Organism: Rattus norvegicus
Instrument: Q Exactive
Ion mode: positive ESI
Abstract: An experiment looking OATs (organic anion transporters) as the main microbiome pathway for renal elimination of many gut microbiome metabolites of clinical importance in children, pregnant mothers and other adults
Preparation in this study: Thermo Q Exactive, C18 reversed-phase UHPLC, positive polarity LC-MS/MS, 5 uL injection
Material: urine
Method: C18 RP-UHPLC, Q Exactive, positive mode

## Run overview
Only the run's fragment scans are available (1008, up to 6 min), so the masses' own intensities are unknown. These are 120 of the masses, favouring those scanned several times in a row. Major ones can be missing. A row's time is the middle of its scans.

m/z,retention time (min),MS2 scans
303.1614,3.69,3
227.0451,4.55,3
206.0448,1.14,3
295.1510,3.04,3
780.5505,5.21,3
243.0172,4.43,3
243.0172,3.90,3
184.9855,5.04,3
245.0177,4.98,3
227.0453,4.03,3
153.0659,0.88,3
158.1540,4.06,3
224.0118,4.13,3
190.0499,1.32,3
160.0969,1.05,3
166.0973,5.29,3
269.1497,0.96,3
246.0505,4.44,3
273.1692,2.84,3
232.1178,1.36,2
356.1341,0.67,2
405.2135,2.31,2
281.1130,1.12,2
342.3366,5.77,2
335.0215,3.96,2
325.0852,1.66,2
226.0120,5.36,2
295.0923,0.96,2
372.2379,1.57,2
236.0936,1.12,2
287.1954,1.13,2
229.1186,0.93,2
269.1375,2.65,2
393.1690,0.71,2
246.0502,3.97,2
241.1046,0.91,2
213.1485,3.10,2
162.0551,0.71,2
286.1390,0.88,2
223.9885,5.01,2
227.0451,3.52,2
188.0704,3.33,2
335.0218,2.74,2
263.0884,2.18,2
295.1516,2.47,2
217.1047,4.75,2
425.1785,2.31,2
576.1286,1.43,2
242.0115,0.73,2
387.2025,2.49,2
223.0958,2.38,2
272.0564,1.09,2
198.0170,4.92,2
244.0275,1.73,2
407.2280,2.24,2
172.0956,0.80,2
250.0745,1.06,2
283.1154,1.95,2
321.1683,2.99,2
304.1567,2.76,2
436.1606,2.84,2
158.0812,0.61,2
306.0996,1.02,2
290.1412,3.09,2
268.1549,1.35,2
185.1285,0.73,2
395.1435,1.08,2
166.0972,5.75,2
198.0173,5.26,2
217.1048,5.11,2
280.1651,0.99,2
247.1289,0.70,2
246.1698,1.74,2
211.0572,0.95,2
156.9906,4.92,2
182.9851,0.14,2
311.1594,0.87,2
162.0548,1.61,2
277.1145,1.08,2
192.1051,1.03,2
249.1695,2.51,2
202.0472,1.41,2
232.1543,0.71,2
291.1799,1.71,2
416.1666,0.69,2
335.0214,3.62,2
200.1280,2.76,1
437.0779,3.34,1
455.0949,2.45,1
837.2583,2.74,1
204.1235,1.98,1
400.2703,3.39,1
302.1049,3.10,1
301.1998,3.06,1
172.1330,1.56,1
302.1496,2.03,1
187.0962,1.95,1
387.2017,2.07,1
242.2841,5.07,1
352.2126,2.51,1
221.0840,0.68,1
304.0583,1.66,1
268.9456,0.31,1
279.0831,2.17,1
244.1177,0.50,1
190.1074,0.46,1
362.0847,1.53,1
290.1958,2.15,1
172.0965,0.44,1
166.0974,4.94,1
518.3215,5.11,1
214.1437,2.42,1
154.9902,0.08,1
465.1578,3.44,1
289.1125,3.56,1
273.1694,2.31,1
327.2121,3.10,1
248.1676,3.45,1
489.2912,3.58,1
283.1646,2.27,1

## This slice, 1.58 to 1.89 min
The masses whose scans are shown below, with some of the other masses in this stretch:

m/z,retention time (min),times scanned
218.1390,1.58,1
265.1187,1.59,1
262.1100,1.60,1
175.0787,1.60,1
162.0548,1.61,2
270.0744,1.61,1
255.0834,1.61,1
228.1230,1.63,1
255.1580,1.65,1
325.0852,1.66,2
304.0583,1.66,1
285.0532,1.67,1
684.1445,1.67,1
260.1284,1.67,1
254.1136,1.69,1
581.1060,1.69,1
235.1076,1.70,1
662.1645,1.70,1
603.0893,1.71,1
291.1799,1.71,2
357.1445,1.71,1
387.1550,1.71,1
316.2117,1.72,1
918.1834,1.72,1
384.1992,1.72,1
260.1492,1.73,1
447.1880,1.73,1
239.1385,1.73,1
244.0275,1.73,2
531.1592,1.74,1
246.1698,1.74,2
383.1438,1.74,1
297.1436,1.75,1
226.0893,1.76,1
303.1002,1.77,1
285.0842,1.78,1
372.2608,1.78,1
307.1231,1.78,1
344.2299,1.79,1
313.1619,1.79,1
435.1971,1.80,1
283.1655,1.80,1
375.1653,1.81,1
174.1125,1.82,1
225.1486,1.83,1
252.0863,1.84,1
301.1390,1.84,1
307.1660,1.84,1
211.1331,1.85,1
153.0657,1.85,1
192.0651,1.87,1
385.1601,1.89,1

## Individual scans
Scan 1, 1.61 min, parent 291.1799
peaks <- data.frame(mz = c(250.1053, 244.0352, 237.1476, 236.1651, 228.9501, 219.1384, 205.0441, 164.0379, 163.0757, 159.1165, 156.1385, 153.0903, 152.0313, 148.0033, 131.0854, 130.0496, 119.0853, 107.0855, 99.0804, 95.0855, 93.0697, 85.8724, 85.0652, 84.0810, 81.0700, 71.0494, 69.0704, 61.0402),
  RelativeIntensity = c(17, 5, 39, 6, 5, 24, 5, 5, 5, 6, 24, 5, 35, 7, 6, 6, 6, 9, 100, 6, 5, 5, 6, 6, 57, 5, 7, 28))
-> The ion is C14H27O6+. (p = 0.95).
Fragment ions:
237.1476 = C14H21O3+
219.1384 = C14H19O2+
159.1165 = C12H15+
153.0903 = C9H13O2+
131.0854 = C10H11+
119.0853 = C9H11+
107.0855 = C8H11+
99.0804 = C6H11O+
95.0855 = C7H11+
93.0697 = C7H9+
85.0652 = C5H9O+
81.0700 = C6H9+
71.0494 = C4H7O+
69.0704 = C5H9+

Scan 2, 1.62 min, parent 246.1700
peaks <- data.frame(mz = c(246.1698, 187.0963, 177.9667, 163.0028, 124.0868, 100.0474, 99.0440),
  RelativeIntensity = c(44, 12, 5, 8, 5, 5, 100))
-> The ion is C12H24NO4+. (p = 1.00). Likely class: Fatty Acyls.
Fragment ions:
246.1698 = precursor
187.0963 = C9H15O4+
99.0440 = C5H7O2+

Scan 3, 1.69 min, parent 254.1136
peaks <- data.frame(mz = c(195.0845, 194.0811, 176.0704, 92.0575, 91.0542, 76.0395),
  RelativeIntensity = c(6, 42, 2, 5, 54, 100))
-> Formula only (level 4): ion C11H16N3O4+; adduct uncertain.
Fragment ions:
194.0811 = C10H12NO3+
91.0542 = C7H7+
76.0395 = C2H6NO2+

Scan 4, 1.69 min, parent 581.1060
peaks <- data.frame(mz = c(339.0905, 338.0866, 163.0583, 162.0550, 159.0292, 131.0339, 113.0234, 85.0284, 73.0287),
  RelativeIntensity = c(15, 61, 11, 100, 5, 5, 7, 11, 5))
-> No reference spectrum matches. Formula: undetermined. Small ions: 113.0234 C5H5O3+, 85.0284 C4H5O2+, 73.0287 C3H5O2+.

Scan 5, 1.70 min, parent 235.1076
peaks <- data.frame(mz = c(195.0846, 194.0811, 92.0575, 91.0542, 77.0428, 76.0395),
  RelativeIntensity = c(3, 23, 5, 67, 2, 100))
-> The ion is C12H15N2O3+. (p = 0.98). Likely class: Carboxylic acids and derivatives.
Fragment ions:
194.0811 = C10H12NO3+
91.0542 = C7H7+
76.0395 = C2H6NO2+

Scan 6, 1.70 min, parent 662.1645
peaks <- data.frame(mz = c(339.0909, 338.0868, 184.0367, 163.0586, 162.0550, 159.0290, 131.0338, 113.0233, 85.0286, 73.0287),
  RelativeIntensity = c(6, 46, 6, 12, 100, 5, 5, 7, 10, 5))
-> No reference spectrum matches. Formula: undetermined. Small ions: 159.0290 C6H7O5+, 113.0233 C5H5O3+, 85.0286 C4H5O2+.

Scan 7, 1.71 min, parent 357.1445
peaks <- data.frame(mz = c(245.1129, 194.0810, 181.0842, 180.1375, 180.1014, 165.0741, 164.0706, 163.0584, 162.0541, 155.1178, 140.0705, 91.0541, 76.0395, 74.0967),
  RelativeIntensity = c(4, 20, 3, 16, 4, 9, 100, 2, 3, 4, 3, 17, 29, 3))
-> The ion is C19H21N2O5+. (p = 0.96). Likely class: Carboxylic acids and derivatives.
Fragment ions:
194.0810 = C10H12NO3+
164.0706 = C9H10NO2+
91.0541 = C7H7+
76.0395 = C2H6NO2+

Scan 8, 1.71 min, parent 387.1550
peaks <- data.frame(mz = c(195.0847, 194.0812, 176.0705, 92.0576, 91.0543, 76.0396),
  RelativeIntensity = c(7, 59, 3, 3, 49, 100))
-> The ion is C20H23N2O6+. (p = 0.98). Likely class: Carboxylic acids and derivatives.
Fragment ions:
194.0812 = C10H12NO3+
91.0543 = C7H7+
76.0396 = C2H6NO2+

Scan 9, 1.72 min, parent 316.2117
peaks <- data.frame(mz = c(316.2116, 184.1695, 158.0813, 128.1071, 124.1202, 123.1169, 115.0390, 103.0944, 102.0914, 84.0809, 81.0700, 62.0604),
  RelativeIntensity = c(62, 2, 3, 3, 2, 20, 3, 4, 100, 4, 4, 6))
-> Ion C16H30NO5+, likely [M+H]+ of C16H29NO5; structure open. (p = 0.91). Likely class: Fatty Acyls.
Ranked candidates for C16H29NO5 [M+H]+:
COC(=O)CCC(=O)OCCN1C(C)(C)CC(O)CC1(C)C (0.11)
CC1(C)CC(OC(=O)CCCC(=O)O)CC(C)(C)N1CCO (in silico) (0.03)
COC(=O)CCC(=O)OC1CC(C)(C)N(CCO)C(C)(C)C1 (in silico) (0.03)
none of these (0.83)
Fragment ions:
316.2116 = precursor
123.1169 = C9H15+
102.0914 = C5H12NO+
62.0604 = C2H8NO+

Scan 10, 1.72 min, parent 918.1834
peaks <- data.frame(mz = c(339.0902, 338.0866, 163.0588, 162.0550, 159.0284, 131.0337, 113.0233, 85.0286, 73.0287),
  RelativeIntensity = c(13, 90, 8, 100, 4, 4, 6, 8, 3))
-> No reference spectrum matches. Formula: undetermined. Small ions: 113.0233 C5H5O3+, 85.0286 C4H5O2+.

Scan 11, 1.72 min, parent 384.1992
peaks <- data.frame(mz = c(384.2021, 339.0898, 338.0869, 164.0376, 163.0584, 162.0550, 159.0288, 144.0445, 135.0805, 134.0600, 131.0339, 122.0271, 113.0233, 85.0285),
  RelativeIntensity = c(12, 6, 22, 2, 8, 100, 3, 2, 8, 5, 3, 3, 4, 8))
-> The ion is C17H31NNaO7+. This ion alone may not settle the call. (p = 0.90).
Fragment ions:
384.2021 = precursor
162.0550 = C9H8NO2+
135.0805 = C9H11O+
134.0600 = C8H8NO+
113.0233 = C5H5O3+
85.0285 = C4H5O2+

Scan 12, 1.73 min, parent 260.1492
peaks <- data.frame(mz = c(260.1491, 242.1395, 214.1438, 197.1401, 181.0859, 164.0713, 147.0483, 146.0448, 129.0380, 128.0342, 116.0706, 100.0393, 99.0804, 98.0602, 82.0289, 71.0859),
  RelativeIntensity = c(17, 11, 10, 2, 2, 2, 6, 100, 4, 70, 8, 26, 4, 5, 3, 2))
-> Ion C12H22NO5+, likely [M+H]+ of C12H21NO5; structure open. (p = 0.88). Likely class: Carboxylic acids and derivatives.
Fragment ions:
260.1491 = precursor
242.1395 = C12H20NO4+
214.1438 = C11H20NO3+
146.0448 = C5H8NO4+
128.0342 = C5H6NO3+
116.0706 = C5H10NO2+
100.0393 = C4H6NO2+
98.0602 = C5H8NO+

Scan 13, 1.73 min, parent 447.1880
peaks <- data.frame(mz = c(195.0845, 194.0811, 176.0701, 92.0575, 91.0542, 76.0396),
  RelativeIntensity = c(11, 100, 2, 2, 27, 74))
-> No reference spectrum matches. Formula candidates: C21H27N4O7+, score 0.32. Small ions: 91.0542 C7H7+, 76.0396 C2H6NO2+.

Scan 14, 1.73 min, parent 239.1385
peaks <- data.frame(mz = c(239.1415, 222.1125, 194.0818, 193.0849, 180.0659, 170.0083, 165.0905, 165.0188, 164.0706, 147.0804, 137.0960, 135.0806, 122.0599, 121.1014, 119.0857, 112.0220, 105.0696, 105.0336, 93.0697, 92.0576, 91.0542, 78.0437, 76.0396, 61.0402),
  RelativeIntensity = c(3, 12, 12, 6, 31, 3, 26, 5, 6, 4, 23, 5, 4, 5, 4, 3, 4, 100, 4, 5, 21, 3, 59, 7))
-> Ion C12H19N2O3+, likely [M+NH4]+ of C12H15NO3; structure open. (p = 0.86).
Fragment ions:
239.1415 = precursor
222.1125 = C12H16NO3+
194.0818 = C10H12NO3+
180.0659 = C9H10NO3+
165.0905 = C10H13O2+
164.0706 = C9H10NO2+
137.0960 = C9H13O+
135.0806 = C9H11O+
121.1014 = C9H13+
105.0696 = C8H9+
105.0336 = C7H5O+
93.0697 = C7H9+
91.0542 = C7H7+
76.0396 = C2H6NO2+

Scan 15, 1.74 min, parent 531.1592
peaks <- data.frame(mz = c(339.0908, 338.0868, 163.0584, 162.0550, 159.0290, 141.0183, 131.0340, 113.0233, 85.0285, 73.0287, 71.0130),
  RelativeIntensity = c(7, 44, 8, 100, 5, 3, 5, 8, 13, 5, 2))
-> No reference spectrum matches. Formula: undetermined. Small ions: 113.0233 C5H5O3+, 85.0285 C4H5O2+.

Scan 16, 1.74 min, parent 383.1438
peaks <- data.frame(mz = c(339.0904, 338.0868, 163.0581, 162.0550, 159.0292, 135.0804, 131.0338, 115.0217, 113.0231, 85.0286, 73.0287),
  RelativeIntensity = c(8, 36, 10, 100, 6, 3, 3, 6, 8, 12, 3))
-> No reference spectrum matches. Formula candidates: C17H23N2O8+, score 0.12. Losses from the precursor: C2H7N to 338.0868. Small ions: 113.0231 C5H5O3+, 85.0286 C4H5O2+.

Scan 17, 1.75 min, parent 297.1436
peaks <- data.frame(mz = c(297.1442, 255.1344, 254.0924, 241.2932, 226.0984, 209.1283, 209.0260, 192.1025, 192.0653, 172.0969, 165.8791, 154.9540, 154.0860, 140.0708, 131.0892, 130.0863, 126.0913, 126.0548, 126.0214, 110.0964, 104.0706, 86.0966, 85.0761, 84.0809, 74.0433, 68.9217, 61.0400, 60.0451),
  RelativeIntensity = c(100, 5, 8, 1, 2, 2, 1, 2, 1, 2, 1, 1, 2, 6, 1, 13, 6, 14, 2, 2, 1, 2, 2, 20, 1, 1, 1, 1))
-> Ion C14H21N2O5+, likely [M+H]+ of C14H20N2O5; structure open. (p = 0.92). Likely class: Carboxylic acids and derivatives.
Ranked candidates:
CC(=O)NC(CCCCn1ccc(=O)c(O)c1C)C(=O)O as [M+H]+ (in silico) (0.07)
CC(=O)NC(CCCC[n+]1cc(O)cc(CO)c1)C(=O)O as [M]+ (0.06)
CC(=O)NC(CCCCn1cc(O)c(=O)cc1C)C(=O)O as [M+H]+ (in silico) (0.05)
none of these (0.82)
Fragment ions:
297.1442 = precursor
255.1344 = C12H19N2O4+
209.1283 = C11H17N2O2+
192.1025 = C11H14NO2+
192.0653 = C10H10NO3+
172.0969 = C8H14NO3+
154.0860 = C8H12NO2+
140.0708 = C7H10NO2+
130.0863 = C6H12NO2+
126.0913 = C7H12NO+
126.0548 = C6H8NO2+
110.0964 = C7H12N+
104.0706 = C4H10NO2+
86.0966 = C5H12N+
85.0761 = C4H9N2+
84.0809 = C5H10N+
60.0451 = C2H6NO+

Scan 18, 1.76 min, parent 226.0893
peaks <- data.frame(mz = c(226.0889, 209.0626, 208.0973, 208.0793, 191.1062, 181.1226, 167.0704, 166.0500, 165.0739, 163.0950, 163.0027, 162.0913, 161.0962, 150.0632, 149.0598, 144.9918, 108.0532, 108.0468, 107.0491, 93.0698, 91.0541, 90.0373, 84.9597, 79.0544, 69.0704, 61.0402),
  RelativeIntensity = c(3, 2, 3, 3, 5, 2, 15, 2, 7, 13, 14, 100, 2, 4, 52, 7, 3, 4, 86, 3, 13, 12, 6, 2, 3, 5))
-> Ion C11H16NO2S+, likely [M+H]+ of C11H15NO2S; structure open. (p = 0.96). Likely class: Benzene and substituted derivatives.
Fragment ions:
226.0889 = precursor
165.0739 = C10H13S+
162.0913 = C10H12NO+
149.0598 = C9H9O2+
107.0491 = C7H7O+
91.0541 = C7H7+
90.0373 = C3H8NS+

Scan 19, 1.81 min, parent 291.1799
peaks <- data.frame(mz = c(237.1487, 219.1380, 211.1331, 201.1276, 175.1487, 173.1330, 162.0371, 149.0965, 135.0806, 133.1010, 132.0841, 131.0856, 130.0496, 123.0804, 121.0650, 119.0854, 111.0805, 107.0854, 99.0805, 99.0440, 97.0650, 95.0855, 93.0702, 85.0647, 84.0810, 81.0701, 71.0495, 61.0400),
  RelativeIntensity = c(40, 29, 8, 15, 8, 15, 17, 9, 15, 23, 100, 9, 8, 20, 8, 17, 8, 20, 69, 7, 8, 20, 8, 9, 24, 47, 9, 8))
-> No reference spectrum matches. Formula: undetermined. Losses from the precursor: 3 H2O to 237.1487. Small ions: 173.1330 C13H17+, 149.0965 C10H13O+, 121.0650 C8H9O+, 111.0805 C7H11O+, 99.0805 C6H11O+, 99.0440 C5H7O2+, 97.0650 C6H9O+, 95.0855 C7H11+, 93.0702 C7H9+, 85.0647 C5H9O+, 84.0810 C5H10N+, 81.0701 C6H9+, 71.0495 C4H7O+.

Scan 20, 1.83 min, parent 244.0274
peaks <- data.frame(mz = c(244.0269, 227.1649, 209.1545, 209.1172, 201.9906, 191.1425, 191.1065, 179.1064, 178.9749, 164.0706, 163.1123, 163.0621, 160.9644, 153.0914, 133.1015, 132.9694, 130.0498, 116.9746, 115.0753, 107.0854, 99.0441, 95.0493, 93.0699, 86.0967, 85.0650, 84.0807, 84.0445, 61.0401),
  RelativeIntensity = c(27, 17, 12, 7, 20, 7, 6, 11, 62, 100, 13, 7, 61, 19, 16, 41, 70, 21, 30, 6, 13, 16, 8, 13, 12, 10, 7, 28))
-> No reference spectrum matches. Formula: undetermined. Losses from the precursor: SO3 to 164.0706. Small ions: 130.0498 C5H8NO3+, 99.0441 C5H7O2+, 95.0493 C6H7O+, 93.0699 C7H9+, 85.0650 C5H9O+, 84.0445 C4H6NO+.

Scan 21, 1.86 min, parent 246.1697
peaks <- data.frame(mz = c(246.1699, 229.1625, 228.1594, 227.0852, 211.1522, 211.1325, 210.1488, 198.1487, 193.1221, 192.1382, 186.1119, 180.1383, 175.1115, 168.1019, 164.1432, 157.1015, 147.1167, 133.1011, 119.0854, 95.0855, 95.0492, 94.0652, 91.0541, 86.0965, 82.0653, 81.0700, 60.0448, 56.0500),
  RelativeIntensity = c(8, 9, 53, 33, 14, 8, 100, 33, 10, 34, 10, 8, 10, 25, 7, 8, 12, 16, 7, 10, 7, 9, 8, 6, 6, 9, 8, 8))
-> The ion is C12H24NO4+. (p = 1.00).
Fragment ions:
246.1699 = precursor
228.1594 = C12H22NO3+
211.1325 = C12H19O3+
210.1488 = C12H20NO2+
198.1487 = C11H20NO2+
193.1221 = C12H17O2+
192.1382 = C12H18NO+
186.1119 = C9H16NO3+
180.1383 = C11H18NO+
175.1115 = C12H15O+
168.1019 = C9H14NO2+
164.1432 = C11H18N+
157.1015 = C12H13+
147.1167 = C11H15+
133.1011 = C10H13+
119.0854 = C9H11+
95.0855 = C7H11+
95.0492 = C6H7O+
94.0652 = C6H8N+
91.0541 = C7H7+
86.0965 = C5H12N+
82.0653 = C5H8N+
81.0700 = C6H9+
60.0448 = C2H6NO+
56.0500 = C3H6N+

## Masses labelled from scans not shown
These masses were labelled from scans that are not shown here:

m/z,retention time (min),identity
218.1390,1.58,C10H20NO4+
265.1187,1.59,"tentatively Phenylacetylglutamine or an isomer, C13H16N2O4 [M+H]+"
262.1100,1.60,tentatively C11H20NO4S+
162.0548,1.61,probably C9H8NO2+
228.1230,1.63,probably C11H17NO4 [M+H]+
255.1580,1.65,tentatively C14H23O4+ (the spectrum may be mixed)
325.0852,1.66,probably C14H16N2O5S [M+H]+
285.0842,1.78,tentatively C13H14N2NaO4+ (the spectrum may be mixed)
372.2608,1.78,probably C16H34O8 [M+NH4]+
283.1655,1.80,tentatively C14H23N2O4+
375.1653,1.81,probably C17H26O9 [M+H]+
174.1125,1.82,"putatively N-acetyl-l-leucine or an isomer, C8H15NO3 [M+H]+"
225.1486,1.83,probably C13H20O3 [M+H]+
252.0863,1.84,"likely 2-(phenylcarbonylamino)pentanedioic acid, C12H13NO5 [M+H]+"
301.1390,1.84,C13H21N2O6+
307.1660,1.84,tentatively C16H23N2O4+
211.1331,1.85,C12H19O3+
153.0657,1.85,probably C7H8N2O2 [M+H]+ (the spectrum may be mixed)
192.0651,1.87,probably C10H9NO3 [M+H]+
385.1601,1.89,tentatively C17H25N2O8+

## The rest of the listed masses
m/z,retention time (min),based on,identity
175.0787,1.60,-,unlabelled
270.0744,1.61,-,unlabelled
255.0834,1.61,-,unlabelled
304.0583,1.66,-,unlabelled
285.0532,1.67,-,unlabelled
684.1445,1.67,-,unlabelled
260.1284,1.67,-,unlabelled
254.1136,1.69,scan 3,C11H16N3O4+
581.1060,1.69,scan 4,unlabelled
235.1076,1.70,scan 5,C12H15N2O3+
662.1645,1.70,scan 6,unlabelled
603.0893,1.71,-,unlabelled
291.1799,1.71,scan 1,C14H27O6+
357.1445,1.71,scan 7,C19H21N2O5+
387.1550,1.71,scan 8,C20H23N2O6+
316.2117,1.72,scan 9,probably C16H29NO5 [M+H]+
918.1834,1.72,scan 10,unlabelled
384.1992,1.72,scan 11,probably C17H31NNaO7+
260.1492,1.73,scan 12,probably C12H21NO5 [M+H]+
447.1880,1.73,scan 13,unlabelled
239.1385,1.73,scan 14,probably C12H15NO3 [M+NH4]+
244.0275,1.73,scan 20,unlabelled
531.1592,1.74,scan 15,unlabelled
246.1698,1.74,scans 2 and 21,C12H24NO4+
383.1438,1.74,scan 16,unlabelled
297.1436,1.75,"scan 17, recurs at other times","probably C14H20N2O5 [M+H]+ (perhaps background, or a peak's tail)"
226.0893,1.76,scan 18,probably C11H15NO2S [M+H]+
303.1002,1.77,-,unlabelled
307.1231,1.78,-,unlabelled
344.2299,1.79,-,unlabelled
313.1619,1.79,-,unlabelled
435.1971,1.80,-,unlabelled